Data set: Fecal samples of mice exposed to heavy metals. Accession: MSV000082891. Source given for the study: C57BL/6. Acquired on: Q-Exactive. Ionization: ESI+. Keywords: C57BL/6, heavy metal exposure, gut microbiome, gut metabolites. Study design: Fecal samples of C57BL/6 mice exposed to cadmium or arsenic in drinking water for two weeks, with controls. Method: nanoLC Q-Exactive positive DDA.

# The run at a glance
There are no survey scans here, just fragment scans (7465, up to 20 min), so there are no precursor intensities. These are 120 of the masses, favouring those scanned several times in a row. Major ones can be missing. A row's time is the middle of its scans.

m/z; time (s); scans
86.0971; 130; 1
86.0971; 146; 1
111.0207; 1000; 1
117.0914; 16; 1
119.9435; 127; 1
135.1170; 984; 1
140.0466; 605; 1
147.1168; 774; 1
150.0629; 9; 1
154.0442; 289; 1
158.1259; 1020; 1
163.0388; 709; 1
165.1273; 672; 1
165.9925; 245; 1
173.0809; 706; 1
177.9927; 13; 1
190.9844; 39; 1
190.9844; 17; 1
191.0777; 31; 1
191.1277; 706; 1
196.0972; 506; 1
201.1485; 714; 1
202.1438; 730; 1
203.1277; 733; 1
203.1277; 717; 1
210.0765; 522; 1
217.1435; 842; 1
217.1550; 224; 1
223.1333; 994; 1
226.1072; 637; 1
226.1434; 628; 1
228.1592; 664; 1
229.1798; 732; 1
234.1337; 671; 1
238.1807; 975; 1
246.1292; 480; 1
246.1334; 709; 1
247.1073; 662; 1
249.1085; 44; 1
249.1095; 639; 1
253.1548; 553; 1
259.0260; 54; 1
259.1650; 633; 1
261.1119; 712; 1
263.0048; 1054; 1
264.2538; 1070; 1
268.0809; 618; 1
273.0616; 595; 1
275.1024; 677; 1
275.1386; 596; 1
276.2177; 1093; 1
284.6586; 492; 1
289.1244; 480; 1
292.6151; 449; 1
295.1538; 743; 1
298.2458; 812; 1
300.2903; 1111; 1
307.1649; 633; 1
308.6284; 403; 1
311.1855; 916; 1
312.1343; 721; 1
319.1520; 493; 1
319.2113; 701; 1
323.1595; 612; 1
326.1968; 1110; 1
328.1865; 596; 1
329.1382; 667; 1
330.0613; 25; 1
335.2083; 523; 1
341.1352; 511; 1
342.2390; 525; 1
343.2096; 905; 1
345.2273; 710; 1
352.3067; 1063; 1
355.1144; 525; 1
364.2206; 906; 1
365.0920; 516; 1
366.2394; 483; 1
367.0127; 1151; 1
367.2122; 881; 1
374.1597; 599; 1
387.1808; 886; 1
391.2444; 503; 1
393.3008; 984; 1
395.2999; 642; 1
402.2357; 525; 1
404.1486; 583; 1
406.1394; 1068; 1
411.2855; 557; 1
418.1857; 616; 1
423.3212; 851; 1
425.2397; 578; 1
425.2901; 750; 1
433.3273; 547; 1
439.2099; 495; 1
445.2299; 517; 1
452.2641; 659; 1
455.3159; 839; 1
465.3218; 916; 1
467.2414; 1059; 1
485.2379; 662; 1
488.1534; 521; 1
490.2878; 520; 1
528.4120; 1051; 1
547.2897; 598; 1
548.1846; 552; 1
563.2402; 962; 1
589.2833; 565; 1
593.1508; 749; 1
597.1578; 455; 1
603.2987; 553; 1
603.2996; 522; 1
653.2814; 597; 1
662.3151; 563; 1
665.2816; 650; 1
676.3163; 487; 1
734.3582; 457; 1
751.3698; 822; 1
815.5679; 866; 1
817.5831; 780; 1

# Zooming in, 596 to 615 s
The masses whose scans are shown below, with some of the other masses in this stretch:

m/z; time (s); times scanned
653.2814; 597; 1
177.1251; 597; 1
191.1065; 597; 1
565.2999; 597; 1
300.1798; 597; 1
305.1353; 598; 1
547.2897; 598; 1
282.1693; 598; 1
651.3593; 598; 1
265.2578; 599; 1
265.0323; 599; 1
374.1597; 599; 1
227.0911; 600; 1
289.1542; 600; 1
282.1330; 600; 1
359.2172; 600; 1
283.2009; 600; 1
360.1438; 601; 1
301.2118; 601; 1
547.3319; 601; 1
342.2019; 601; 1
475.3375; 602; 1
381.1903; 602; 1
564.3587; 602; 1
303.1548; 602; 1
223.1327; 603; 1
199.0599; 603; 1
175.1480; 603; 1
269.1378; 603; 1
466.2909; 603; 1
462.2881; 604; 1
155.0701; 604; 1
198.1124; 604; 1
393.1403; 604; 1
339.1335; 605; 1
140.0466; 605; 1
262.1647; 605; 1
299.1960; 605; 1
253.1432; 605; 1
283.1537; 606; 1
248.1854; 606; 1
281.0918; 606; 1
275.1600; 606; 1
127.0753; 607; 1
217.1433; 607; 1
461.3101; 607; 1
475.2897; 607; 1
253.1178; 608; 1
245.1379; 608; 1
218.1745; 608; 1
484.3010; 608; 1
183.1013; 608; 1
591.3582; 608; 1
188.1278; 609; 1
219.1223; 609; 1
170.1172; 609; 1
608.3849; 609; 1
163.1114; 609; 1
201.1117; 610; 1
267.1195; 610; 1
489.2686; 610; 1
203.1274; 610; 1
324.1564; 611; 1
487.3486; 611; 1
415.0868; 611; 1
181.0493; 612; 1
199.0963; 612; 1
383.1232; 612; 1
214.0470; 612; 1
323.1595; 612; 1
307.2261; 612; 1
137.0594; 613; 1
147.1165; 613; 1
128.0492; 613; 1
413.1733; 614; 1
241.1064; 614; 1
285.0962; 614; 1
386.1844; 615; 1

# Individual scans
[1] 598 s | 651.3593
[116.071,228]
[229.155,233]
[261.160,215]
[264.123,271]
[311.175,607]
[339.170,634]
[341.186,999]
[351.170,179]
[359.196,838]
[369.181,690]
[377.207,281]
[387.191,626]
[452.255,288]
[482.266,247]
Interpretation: Likely formula C32H50N4O10 ([M+H]+, ion C32H51N4O10+).
Assigned peaks:
  m/z 452.255 C23H36N2O7+•
  m/z 387.191 C21H27N2O5+
  m/z 377.207 C20H29N2O5+
  m/z 369.181 C21H25N2O4+
  m/z 359.196 C20H27N2O4+
  m/z 351.170 C21H23N2O3+
  m/z 341.186 C20H25N2O3+
  m/z 339.170 C20H23N2O3+
  m/z 311.175 C19H23N2O2+
  m/z 264.123 C14H18NO4+
  m/z 261.160 C15H21N2O2+
  m/z 229.155 C11H21N2O3+
  m/z 116.071 C5H10NO2+
Possible structures for C32H50N4O10 [M+H]+ (probability):
  18% CC(C)CC(NC(=O)C(Cc1ccccc1)NCC(=O)C(O)C(O)C(O)CO)C(=O)NC(CC(C)C)C(=O)N1CCCC1C(=O)O (in silico)
  82% other

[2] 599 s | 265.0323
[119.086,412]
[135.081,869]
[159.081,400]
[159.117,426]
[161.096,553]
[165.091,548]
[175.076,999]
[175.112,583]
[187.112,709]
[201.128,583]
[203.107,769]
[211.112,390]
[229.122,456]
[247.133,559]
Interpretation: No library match. No confident formula.

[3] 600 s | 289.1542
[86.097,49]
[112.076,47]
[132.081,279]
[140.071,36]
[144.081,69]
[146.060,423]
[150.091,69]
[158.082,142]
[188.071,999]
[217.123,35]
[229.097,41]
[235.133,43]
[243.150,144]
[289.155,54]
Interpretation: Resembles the [M+H]+ spectrum of a known compound (CC(O)CNC(Cc1c[nH]c2ccccc12)C(=O)O, m/z 263.1390); the precursor differs by +C2H2. Formula C16H20N2O3, [M+H]+. Suggests C2H2 more (two carbons and a double bond). The scaffold is a hypothesis.
Assigned peaks:
  m/z 289.155 precursor
  m/z 243.150 C15H19N2O+
  m/z 188.071 C11H10NO2+
  m/z 158.082 C7H12NO3+
  m/z 146.060 C9H8NO+
  m/z 144.081 C10H10N+
  m/z 140.071 C7H10NO2+
  m/z 132.081 C9H10N+
  m/z 112.076 C6H10NO+

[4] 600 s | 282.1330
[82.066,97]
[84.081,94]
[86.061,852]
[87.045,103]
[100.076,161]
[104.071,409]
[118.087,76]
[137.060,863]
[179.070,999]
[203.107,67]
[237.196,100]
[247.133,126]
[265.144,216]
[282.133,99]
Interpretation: Likely formula C14H19NO5 ([M+H]+, ion C14H20NO5+).
Assigned peaks:
  m/z 282.133 precursor
  m/z 203.107 C13H15O2+
  m/z 179.070 C10H11O3+
  m/z 137.060 C8H9O2+
  m/z 118.087 C5H12NO2+
  m/z 104.071 C4H10NO2+
  m/z 100.076 C5H10NO+
  m/z 87.045 C4H7O2+
  m/z 86.061 C4H8NO+
  m/z 84.081 C5H10N+
  m/z 82.066 C5H8N+
Possible structures for C14H19NO5 [M+H]+ (probability):
  48% COc1cc(CCC(=O)NCCCC(=O)O)ccc1O
  52% other

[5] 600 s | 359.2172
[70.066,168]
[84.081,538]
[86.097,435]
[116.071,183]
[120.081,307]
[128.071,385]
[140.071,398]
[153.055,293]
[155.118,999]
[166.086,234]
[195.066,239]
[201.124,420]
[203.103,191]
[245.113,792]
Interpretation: Likely formula C17H30N2O6 ([M+H]+, ion C17H31N2O6+).
Assigned peaks:
  m/z 245.113 C10H17N2O5+
  m/z 203.103 C8H15N2O4+
  m/z 201.124 C9H17N2O3+
  m/z 195.066 C10H11O4+
  m/z 166.086 C9H12NO2+
  m/z 155.118 C8H15N2O+
  m/z 153.055 C8H9O3+
  m/z 140.071 C7H10NO2+
  m/z 128.071 C6H10NO2+
  m/z 120.081 C8H10N+
  m/z 116.071 C5H10NO2+
  m/z 86.097 C5H12N+
  m/z 84.081 C5H10N+
  m/z 70.066 C4H8N+

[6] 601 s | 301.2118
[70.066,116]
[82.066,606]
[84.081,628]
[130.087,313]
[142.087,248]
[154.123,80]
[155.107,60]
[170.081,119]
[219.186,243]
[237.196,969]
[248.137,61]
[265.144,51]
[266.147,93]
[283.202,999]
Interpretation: Best ion formula, uncertain: C15H29N2O4+. This ion alone may not settle the call.
Assigned peaks:
  m/z 283.202 C15H27N2O3+
  m/z 237.196 C14H25N2O+
  m/z 219.186 C14H23N2+
  m/z 170.081 C8H12NO3+
  m/z 155.107 C9H15O2+
  m/z 154.123 C9H16NO+
  m/z 142.087 C7H12NO2+
  m/z 130.087 C6H12NO2+
  m/z 84.081 C5H10N+
  m/z 82.066 C5H8N+
  m/z 70.066 C4H8N+

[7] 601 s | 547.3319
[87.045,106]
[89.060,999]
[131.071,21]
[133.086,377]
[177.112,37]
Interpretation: Likely dodecaethylene glycol, OCCOCCOCCOCCOCCOCCOCCOCCOCCOCCOCCOCCO (C24H50O13, [M+H]+).
Assigned peaks:
  m/z 133.086 C6H13O3+ (piece *CCOCCOCCO)
  m/z 89.060 C4H9O2+ (piece *CCOCCO)
  m/z 87.045 C4H7O2+
Possible structures for C24H50O13 [M+H]+ (probability):
  84% dodecaethylene glycol, OCCOCCOCCOCCOCCOCCOCCOCCOCCOCCOCCOCCO
  16% other

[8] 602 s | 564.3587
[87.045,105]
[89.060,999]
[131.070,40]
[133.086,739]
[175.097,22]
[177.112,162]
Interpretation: Comes out with scan 7, and the two masses fit one molecule, C24H50O13, as [M+H]+ there and [M+NH4]+ here. [M+NH4]+ of C24H50O13. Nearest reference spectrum dodecaethylene glycol, OCCOCCOCCOCCOCCOCCOCCOCCOCCOCCOCCOCCO; the fit is partial, so an isomer is as likely.
Assigned peaks:
  m/z 177.112 C8H17O4+
  m/z 175.097 C8H15O4+
  m/z 133.086 C6H13O3+
  m/z 131.070 C6H11O3+
  m/z 89.060 C4H9O2+
  m/z 87.045 C4H7O2+

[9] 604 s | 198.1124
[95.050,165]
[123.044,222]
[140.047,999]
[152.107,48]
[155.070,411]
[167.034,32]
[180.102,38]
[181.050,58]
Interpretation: Ion formula C10H16NO3+; adduct and structure open.
Assigned peaks:
  m/z 155.070 C8H11O3+
  m/z 152.107 C9H14NO+
  m/z 140.047 C7H8O3+•
  m/z 123.044 C7H7O2+
  m/z 95.050 C6H7O+

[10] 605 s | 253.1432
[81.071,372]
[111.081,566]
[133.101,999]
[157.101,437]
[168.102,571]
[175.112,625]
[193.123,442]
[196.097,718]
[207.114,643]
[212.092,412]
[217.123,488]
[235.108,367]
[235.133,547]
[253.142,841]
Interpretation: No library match. No confident formula. Neutral losses: H2O to 235.133, 2 H2O to 217.123, C2H4O2 to 193.123. Small ions: 133.101 C10H13+, 81.071 C6H9+.

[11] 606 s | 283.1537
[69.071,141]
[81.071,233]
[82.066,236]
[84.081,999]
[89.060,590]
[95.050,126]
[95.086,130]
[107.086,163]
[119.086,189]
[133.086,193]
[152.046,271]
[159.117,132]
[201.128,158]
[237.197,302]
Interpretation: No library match. No confident formula. Small ions: 159.117 C12H15+, 119.086 C9H11+, 107.086 C8H11+, 95.086 C7H11+, 95.050 C6H7O+, 89.060 C4H9O2+, 84.081 C5H10N+, 82.066 C5H8N+, 81.071 C6H9+, 69.071 C5H9+.

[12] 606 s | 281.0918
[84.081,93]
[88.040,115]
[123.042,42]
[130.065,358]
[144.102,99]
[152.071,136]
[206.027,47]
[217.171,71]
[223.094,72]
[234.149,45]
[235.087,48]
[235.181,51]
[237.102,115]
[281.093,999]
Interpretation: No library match. Candidate ion formulas, none certain: C16H13N2O3+, score 0.91. If right, neutral C16H12N2O3, [M+H]+. Assuming C16H13N2O3+: assigned ions: 237.102 C15H13N2O+, 235.087 C15H11N2O+, 130.065 C9H8N+, 88.040 C3H6NO2+. Neutral losses: CO2 to 237.102, CH2O2 to 235.087.

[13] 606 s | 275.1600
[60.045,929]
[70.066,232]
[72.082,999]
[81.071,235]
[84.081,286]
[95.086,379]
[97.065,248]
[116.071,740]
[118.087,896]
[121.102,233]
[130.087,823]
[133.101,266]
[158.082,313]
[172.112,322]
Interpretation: Tentatively CCCC(=O)NC(CO)C(=O)NC(C(=O)O)C(C)C or a related isomer (C12H22N2O5, [M+H]+).
Assigned peaks:
  m/z 158.082 C7H12NO3+
  m/z 133.101 C10H13+
  m/z 130.087 C6H12NO2+
  m/z 121.102 C9H13+
  m/z 118.087 C5H12NO2+
  m/z 116.071 C5H10NO2+
  m/z 97.065 C6H9O+
  m/z 95.086 C7H11+
  m/z 84.081 C5H10N+
  m/z 81.071 C6H9+
  m/z 72.082 C4H10N+
  m/z 70.066 C4H8N+
  m/z 60.045 C2H6NO+
Possible structures for C12H22N2O5 [M+H]+ (probability):
  35% CCCC(=O)NC(CO)C(=O)NC(C(=O)O)C(C)C
  5% CC(C)C(=O)NC(CO)C(=O)NC(C(=O)O)C(C)C (in silico)
  60% other

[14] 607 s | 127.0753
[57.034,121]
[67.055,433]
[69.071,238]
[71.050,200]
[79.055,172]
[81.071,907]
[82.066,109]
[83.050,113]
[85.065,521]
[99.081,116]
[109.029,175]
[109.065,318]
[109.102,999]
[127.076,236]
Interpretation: Likely formula C7H10O2 ([M+H]+, ion C7H11O2+).
Assigned peaks:
  m/z 127.076 precursor
  m/z 109.065 C7H9O+
  m/z 99.081 C6H11O+
  m/z 85.065 C5H9O+
  m/z 83.050 C5H7O+
  m/z 81.071 C6H9+
  m/z 79.055 C6H7+
  m/z 71.050 C4H7O+
  m/z 69.071 C5H9+
  m/z 67.055 C5H7+
  m/z 57.034 C3H5O+

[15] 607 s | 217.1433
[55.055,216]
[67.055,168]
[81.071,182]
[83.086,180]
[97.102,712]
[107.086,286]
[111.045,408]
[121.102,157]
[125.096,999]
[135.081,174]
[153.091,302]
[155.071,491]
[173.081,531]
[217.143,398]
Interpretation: Tentatively 10-Methoxy-10-oxodecanoic acid, COC(=O)CCCCCCCCC(=O)O or a related isomer (C11H20O4, [M+H]+).
Assigned peaks:
  m/z 217.143 precursor
  m/z 173.081 C8H13O4+
  m/z 155.071 C8H11O3+
  m/z 153.091 C9H13O2+
  m/z 135.081 C9H11O+
  m/z 125.096 C8H13O+
  m/z 121.102 C9H13+
  m/z 111.045 C6H7O2+
  m/z 107.086 C8H11+
  m/z 97.102 C7H13+
  m/z 83.086 C6H11+
  m/z 81.071 C6H9+
  m/z 67.055 C5H7+
  m/z 55.055 C4H7+

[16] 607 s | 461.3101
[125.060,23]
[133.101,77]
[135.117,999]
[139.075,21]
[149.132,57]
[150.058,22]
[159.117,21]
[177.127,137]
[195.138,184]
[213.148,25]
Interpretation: Best ion formula, uncertain: C24H45O8+.
Assigned peaks:
  m/z 195.138 C12H19O2+
  m/z 177.127 C12H17O+
  m/z 149.132 C11H17+
  m/z 135.117 C10H15+
  m/z 133.101 C10H13+

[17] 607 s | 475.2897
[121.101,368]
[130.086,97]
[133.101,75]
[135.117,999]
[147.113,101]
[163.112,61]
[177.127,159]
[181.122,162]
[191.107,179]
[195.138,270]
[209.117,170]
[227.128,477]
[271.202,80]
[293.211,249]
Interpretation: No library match. No confident formula. Small ions: 147.113 C6H15N2O2+, 135.117 C10H15+, 133.101 C10H13+, 121.101 C9H13+.

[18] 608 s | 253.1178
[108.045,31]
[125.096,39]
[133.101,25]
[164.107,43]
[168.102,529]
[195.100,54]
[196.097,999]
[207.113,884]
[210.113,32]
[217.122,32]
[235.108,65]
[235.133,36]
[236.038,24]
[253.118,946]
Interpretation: Likely formula C12H16N2O4 ([M+H]+, ion C12H17N2O4+).
Assigned peaks:
  m/z 253.118 precursor
  m/z 235.108 C12H15N2O3+
  m/z 207.113 C11H15N2O2+
  m/z 196.097 C10H14NO3+
  m/z 168.102 C9H14NO2+
  m/z 164.107 C10H14NO+
Possible structures for C12H16N2O4 [M+H]+ (probability):
  11% CCCCc1cnc(C(=O)NCC(=O)O)c(O)c1 (in silico)
  3% CC(O)CCc1ccc(C(=O)NCC(=O)O)nc1 (in silico)
  86% other

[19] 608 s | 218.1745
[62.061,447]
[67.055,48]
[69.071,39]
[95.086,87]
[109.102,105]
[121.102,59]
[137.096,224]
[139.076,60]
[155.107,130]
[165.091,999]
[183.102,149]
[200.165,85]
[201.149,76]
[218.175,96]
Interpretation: Likely formula C11H23NO3 ([M+H]+, ion C11H24NO3+). Much of the strong signal is not assigned to this ion.

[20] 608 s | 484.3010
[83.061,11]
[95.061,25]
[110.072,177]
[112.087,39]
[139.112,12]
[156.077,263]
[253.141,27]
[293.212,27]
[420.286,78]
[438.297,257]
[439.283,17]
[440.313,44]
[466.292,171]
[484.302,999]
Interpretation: Best ion formula, uncertain: C24H42N3O7+. This ion alone may not settle the call.
Assigned peaks:
  m/z 484.302 precursor
  m/z 466.292 C24H40N3O6+
  m/z 440.313 C23H42N3O5+
  m/z 439.283 C23H39N2O6+
  m/z 438.297 C23H40N3O5+
  m/z 420.286 C23H38N3O4+
  m/z 293.212 C18H29O3+
  m/z 253.141 C9H21N2O6+
  m/z 156.077 C6H10N3O2+
  m/z 139.112 C9H15O+
  m/z 112.087 C5H10N3+
  m/z 110.072 C5H8N3+
  m/z 95.061 C5H7N2+
  m/z 83.061 C4H7N2+

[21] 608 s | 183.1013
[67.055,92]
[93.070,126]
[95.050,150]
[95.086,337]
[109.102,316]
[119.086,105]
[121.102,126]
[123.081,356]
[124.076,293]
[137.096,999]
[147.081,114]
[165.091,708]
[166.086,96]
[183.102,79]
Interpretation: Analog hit: 2-Methyl-3-methoxy-4-phenylbutyric acid | COC(Cc1ccccc1)C(C)C(=O)O | [M+H]+ | delta -26.0157 | -C2H2. Formula C10H14O3, [M+H]+. The scaffold is a hypothesis.
Assigned peaks:
  m/z 183.102 precursor
  m/z 165.091 C10H13O2+
  m/z 147.081 C10H11O+
  m/z 137.096 C9H13O+
  m/z 123.081 C8H11O+
  m/z 121.102 C9H13+
  m/z 119.086 C9H11+
  m/z 109.102 C8H13+
  m/z 95.086 C7H11+
  m/z 93.070 C7H9+
  m/z 67.055 C5H7+

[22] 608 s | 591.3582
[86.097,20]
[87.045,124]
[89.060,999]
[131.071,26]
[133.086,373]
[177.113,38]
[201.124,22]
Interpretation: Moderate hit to HO-PEG13-OH, O(CCOCCOCCO)CCOCCOCCOCCOCCOCCOCCOCCOCCOCCO; C26H54O14 as [M+H]+. The formula is firmer than the structure.
Assigned peaks:
  m/z 177.113 C8H17O4+
  m/z 133.086 C6H13O3+
  m/z 131.071 C6H11O3+
  m/z 89.060 C4H9O2+
  m/z 87.045 C4H7O2+

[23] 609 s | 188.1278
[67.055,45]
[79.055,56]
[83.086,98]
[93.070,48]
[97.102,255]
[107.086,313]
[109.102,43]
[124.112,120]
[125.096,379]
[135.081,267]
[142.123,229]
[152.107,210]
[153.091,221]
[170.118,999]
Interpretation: Tentatively 9-amino-9-oxononanoic acid, NC(=O)CCCCCCCC(=O)O (C9H17NO3, [M+H]+).
Assigned peaks:
  m/z 170.118 C9H16NO2+
  m/z 153.091 C9H13O2+
  m/z 152.107 C9H14NO+
  m/z 142.123 C8H16NO+
  m/z 135.081 C9H11O+
  m/z 125.096 C8H13O+
  m/z 124.112 C8H14N+
  m/z 109.102 C8H13+
  m/z 107.086 C8H11+
  m/z 97.102 C7H13+
  m/z 93.070 C7H9+
  m/z 83.086 C6H11+
  m/z 79.055 C6H7+
  m/z 67.055 C5H7+
Possible structures for C9H17NO3 [M+H]+ (probability):
  53% 9-amino-9-oxononanoic acid, NC(=O)CCCCCCCC(=O)O
  7% 8-amino-7-oxononanoic acid, CC(N)C(=O)CCCCCC(=O)O
  5% 8-amino-2-methyl-8-oxooctanoic acid, CC(CCCCCC(N)=O)C(=O)O
  35% other

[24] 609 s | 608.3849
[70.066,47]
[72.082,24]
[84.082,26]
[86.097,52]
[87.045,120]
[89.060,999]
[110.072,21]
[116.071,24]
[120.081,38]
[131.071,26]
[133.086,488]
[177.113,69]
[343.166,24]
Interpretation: Appears at about the same time as scan 22, and together they fit one molecule, C26H54O14, as [M+H]+ there and [M+NH4]+ here. The ion is then C26H58NO14+.
Assigned peaks:
  m/z 177.113 C8H17O4+
  m/z 133.086 C6H13O3+
  m/z 89.060 C4H9O2+
  m/z 87.045 C4H7O2+

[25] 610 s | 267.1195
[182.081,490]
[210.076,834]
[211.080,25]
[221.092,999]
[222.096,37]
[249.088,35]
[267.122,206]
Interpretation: Ion formula C12H20NaO5+; adduct and structure open. This ion alone may not settle the call. Much of the strong signal is not assigned to this ion.

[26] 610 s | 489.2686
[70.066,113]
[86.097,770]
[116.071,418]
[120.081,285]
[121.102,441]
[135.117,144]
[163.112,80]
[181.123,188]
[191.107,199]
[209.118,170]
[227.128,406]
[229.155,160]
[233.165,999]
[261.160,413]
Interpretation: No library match. No confident formula. Small ions: 135.117 C10H15+, 121.102 C9H13+, 120.081 C8H10N+, 116.071 C5H10NO2+, 86.097 C5H12N+, 70.066 C4H8N+.

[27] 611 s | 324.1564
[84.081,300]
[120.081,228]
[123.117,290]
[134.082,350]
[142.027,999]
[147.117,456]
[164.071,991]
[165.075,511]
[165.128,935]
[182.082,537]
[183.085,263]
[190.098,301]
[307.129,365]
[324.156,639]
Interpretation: Best ion formula, uncertain: C15H22N3O5+. The call may need more than this one scan.
Assigned peaks:
  m/z 324.156 precursor
  m/z 307.129 C15H19N2O5+
  m/z 190.098 C10H12N3O+
  m/z 182.082 C9H12NO3+
  m/z 165.128 C11H17O+
  m/z 164.071 C9H10NO2+
  m/z 147.117 C11H15+
  m/z 142.027 C6H6O4+•
  m/z 134.082 C5H12NO3+
  m/z 123.117 C9H15+
  m/z 120.081 C8H10N+
  m/z 84.081 C5H10N+
Possible structures for C15H21N3O5 [M+H]+ (probability):
  12% Gly-Phe-Thr, CC(O)C(NC(=O)C(Cc1ccccc1)NC(=O)CN)C(=O)O
  88% other

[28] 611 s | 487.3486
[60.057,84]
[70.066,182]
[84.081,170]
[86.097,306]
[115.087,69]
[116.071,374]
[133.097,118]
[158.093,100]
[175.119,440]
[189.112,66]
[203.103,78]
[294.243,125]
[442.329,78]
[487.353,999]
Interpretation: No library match. Candidate ion formulas, none certain: C24H47N4O6+, score 0.11. Neutral losses: CH3NO to 442.329. Small ions: 158.093 C6H12N3O2+, 133.097 C5H13N2O2+, 116.071 C5H10NO2+, 115.087 C5H11N2O+, 86.097 C5H12N+, 84.081 C5H10N+, 70.066 C4H8N+.

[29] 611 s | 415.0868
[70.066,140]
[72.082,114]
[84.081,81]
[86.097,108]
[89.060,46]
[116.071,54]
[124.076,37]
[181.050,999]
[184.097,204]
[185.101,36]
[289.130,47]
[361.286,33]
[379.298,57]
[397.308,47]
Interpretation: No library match. Candidate ion formulas, none certain: C14H21N2NaO9P+, score 0.11. Small ions: 116.071 C5H10NO2+, 86.097 C5H12N+, 84.081 C5H10N+, 72.082 C4H10N+, 70.066 C4H8N+.

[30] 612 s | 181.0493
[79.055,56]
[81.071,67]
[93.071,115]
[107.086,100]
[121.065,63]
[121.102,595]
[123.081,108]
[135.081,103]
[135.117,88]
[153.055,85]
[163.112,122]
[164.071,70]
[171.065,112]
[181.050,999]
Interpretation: Ion formula C9H9O4+; adduct and structure open.

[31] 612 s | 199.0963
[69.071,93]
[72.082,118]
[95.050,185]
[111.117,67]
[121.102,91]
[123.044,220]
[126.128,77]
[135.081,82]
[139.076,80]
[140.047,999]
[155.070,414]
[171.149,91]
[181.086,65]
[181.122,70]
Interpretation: Best ion formula, uncertain: C9H12N4Na+. This ion alone may not settle the call.
Assigned peaks:
  m/z 140.047 C8H7NNa+
  m/z 72.082 C4H10N+
  m/z 69.071 C5H9+

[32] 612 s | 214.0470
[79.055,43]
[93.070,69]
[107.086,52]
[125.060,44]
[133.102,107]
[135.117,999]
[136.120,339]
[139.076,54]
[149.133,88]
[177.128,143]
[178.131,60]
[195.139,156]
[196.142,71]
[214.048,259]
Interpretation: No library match. No confident formula.

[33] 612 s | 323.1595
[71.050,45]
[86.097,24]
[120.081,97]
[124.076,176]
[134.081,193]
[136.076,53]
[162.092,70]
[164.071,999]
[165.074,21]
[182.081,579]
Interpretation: Best ion formula, uncertain: C16H23N2O5+.
Assigned peaks:
  m/z 182.081 C9H12NO3+
  m/z 164.071 C9H10NO2+
  m/z 162.092 C10H12NO+
  m/z 136.076 C8H10NO+
  m/z 134.081 C5H12NO3+
  m/z 124.076 C7H10NO+
  m/z 120.081 C8H10N+
  m/z 71.050 C4H7O+

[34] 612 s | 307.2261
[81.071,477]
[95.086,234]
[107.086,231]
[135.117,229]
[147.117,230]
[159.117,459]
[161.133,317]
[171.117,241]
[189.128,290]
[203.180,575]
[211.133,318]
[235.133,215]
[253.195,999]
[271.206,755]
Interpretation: Likely formula C19H30O3 ([M+H]+, ion C19H31O3+).
Assigned peaks:
  m/z 271.206 C19H27O+
  m/z 253.195 C19H25+
  m/z 235.133 C14H19O3+
  m/z 211.133 C12H19O3+
  m/z 203.180 C15H23+
  m/z 189.128 C13H17O+
  m/z 161.133 C12H17+
  m/z 159.117 C12H15+
  m/z 147.117 C11H15+
  m/z 135.117 C10H15+
  m/z 107.086 C8H11+
  m/z 95.086 C7H11+
  m/z 81.071 C6H9+
Possible structures for C19H30O3 [M+H]+ (probability):
  12% CC12CC(O)C3C(CCC4CC(O)CCC43C)C1CCC2=O
  12% Androstenetriol, CC12CCC(O)CC1=CCC1C2CCC2(C)C(O)C(O)CC12
  7% 3beta,7alpha-dihydroxy-5alpha-androstan-17-one, CC12CCC3C(C(O)CC4CC(O)CCC43C)C1CCC2=O
  5% CC12CCC(O)CC1=CCC1C2CCC2(C)C(O)CC(O)C12
  4% CC12CCC3C(CC(O)C4CC(O)CCC43C)C1CCC2=O
  60% other

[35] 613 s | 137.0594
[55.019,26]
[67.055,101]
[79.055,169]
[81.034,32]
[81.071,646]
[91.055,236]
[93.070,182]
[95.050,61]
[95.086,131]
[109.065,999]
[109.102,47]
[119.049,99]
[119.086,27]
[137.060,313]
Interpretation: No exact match. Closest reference: 4-Methylcatechol, Cc1ccc(O)c(O)c1 ([M+H]+ 125.0597), shifted by +12.0000 (+C). That gives C8H8O2 ([M+H]+). The link is tentative.
Assigned peaks:
  m/z 137.060 precursor
  m/z 119.049 C8H7O+
  m/z 109.065 C7H9O+
  m/z 95.050 C6H7O+
  m/z 93.070 C7H9+
  m/z 91.055 C7H7+
  m/z 81.071 C6H9+
  m/z 81.034 C5H5O+
  m/z 79.055 C6H7+
  m/z 67.055 C5H7+
  m/z 55.019 C3H3O+

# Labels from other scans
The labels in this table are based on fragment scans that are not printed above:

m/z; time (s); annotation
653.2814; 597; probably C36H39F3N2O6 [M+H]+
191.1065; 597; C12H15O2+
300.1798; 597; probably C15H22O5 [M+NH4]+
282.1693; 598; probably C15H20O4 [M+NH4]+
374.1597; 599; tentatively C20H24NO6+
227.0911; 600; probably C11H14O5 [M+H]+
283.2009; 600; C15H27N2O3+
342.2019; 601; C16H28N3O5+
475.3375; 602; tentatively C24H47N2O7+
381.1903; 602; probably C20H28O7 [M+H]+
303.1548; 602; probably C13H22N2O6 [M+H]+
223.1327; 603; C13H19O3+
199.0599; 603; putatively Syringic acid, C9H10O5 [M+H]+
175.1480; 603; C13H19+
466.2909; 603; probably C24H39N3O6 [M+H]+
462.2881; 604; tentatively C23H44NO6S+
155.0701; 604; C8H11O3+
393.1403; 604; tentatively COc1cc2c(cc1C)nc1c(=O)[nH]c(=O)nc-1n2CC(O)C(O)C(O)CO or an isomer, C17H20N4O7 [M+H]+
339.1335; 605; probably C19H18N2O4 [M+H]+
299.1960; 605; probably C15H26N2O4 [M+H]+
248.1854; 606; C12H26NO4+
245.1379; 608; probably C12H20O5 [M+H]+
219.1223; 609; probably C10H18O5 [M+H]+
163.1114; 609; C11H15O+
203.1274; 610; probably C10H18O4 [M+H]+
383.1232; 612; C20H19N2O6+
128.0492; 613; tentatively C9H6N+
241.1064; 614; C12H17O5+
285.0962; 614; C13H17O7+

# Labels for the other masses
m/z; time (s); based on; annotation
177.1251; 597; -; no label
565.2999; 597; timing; probably [2M+H]+ of the molecule that gives 300.1798 (C15H22O5)
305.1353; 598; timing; probably [M+Na]+ of the molecule that gives 300.1798 (C15H22O5)
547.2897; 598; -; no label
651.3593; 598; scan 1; probably C32H50N4O10 [M+H]+
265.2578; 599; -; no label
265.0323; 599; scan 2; no label
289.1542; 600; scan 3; probably C16H20N2O3 [M+H]+
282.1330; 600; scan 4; probably C14H19NO5 [M+H]+
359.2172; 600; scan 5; probably C17H30N2O6 [M+H]+
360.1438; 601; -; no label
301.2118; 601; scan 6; tentatively C15H29N2O4+
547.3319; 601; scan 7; likely dodecaethylene glycol, C24H50O13 [M+H]+, usually a lab contaminant
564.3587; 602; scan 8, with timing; probably [M+NH4]+ of the molecule that gives 547.3319 (likely dodecaethylene glycol), usually a lab contaminant
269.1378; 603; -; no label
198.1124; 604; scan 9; C10H16NO3+
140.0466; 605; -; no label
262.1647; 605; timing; probably [M+NH4]+ of the molecule that gives 245.1379 (C12H20O5)
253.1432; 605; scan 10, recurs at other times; no label (perhaps background, or a peak's tail)
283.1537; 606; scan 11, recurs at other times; no label (perhaps background, or a peak's tail)
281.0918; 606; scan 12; no label
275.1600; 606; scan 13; tentatively CCCC(=O)NC(CO)C(=O)NC(C(=O)O)C(C)C or an isomer, C12H22N2O5 [M+H]+
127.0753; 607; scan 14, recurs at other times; probably C7H10O2 [M+H]+ (perhaps background, or a peak's tail)
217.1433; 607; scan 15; tentatively 10-Methoxy-10-oxodecanoic acid or an isomer, C11H20O4 [M+H]+, usually a lab contaminant
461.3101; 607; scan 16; tentatively C24H45O8+
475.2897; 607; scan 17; no label
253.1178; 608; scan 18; probably C12H16N2O4 [M+H]+
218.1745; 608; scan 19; probably C11H23NO3 [M+H]+ (the spectrum may be mixed)
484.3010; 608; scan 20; tentatively C24H42N3O7+
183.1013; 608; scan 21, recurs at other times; probably C10H14O3 [M+H]+ (perhaps background, or a peak's tail)
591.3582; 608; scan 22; tentatively HO-PEG13-OH or an isomer, C26H54O14 [M+H]+, usually a lab contaminant
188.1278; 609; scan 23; tentatively 9-amino-9-oxononanoic acid, C9H17NO3 [M+H]+
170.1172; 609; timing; probably [M+H-H2O]+ of the molecule that gives 188.1278 (tentatively 9-amino-9-oxononanoic acid)
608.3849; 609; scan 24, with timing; probably [M+NH4]+ of the molecule that gives 591.3582 (tentatively HO-PEG13-OH or an isomer), usually a lab contaminant
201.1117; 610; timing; probably [M+H-H2O]+ of the molecule that gives 219.1223 (C10H18O5)
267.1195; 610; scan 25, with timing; probably [M+Na]+ of the molecule that gives 245.1379 (C12H20O5)
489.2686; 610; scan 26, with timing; probably [2M+H]+ of the molecule that gives 245.1379 (C12H20O5)
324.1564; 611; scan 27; tentatively C15H22N3O5+
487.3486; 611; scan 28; no label
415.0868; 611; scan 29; no label
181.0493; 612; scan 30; probably C9H9O4+
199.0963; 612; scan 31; tentatively C9H12N4Na+
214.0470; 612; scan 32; no label
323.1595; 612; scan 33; tentatively C16H23N2O5+
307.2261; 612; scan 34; probably C19H30O3 [M+H]+
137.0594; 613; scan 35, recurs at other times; probably C8H8O2 [M+H]+ (perhaps background, or a peak's tail)
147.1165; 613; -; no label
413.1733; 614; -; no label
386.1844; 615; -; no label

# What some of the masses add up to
- At 597 s, 3 masses probably come from one molecule, C15H22O5: 300.1798 [M+NH4]+, 305.1353 [M+Na]+ and 565.2999 [2M+H]+.
- At 601 s, 2 masses probably come from one molecule, likely dodecaethylene glycol (C24H50O13), usually a lab contaminant: 547.3319 [M+H]+ and 564.3587 [M+NH4]+.
- At 608 s, 4 masses probably come from one molecule, C12H20O5: 245.1379 [M+H]+, 267.1195 [M+Na]+, 262.1647 [M+NH4]+ and 489.2686 [2M+H]+.
- At 608 s, 2 masses probably come from one molecule, tentatively HO-PEG13-OH or an isomer (C26H54O14), usually a lab contaminant: 591.3582 [M+H]+ and 608.3849 [M+NH4]+.
- At 609 s, 2 masses probably come from one molecule, tentatively 9-amino-9-oxononanoic acid (C9H17NO3): 188.1278 [M+H]+ and 170.1172 [M+H-H2O]+.
- At 609 s, 2 masses probably come from one molecule, C10H18O5: 219.1223 [M+H]+ and 201.1117 [M+H-H2O]+.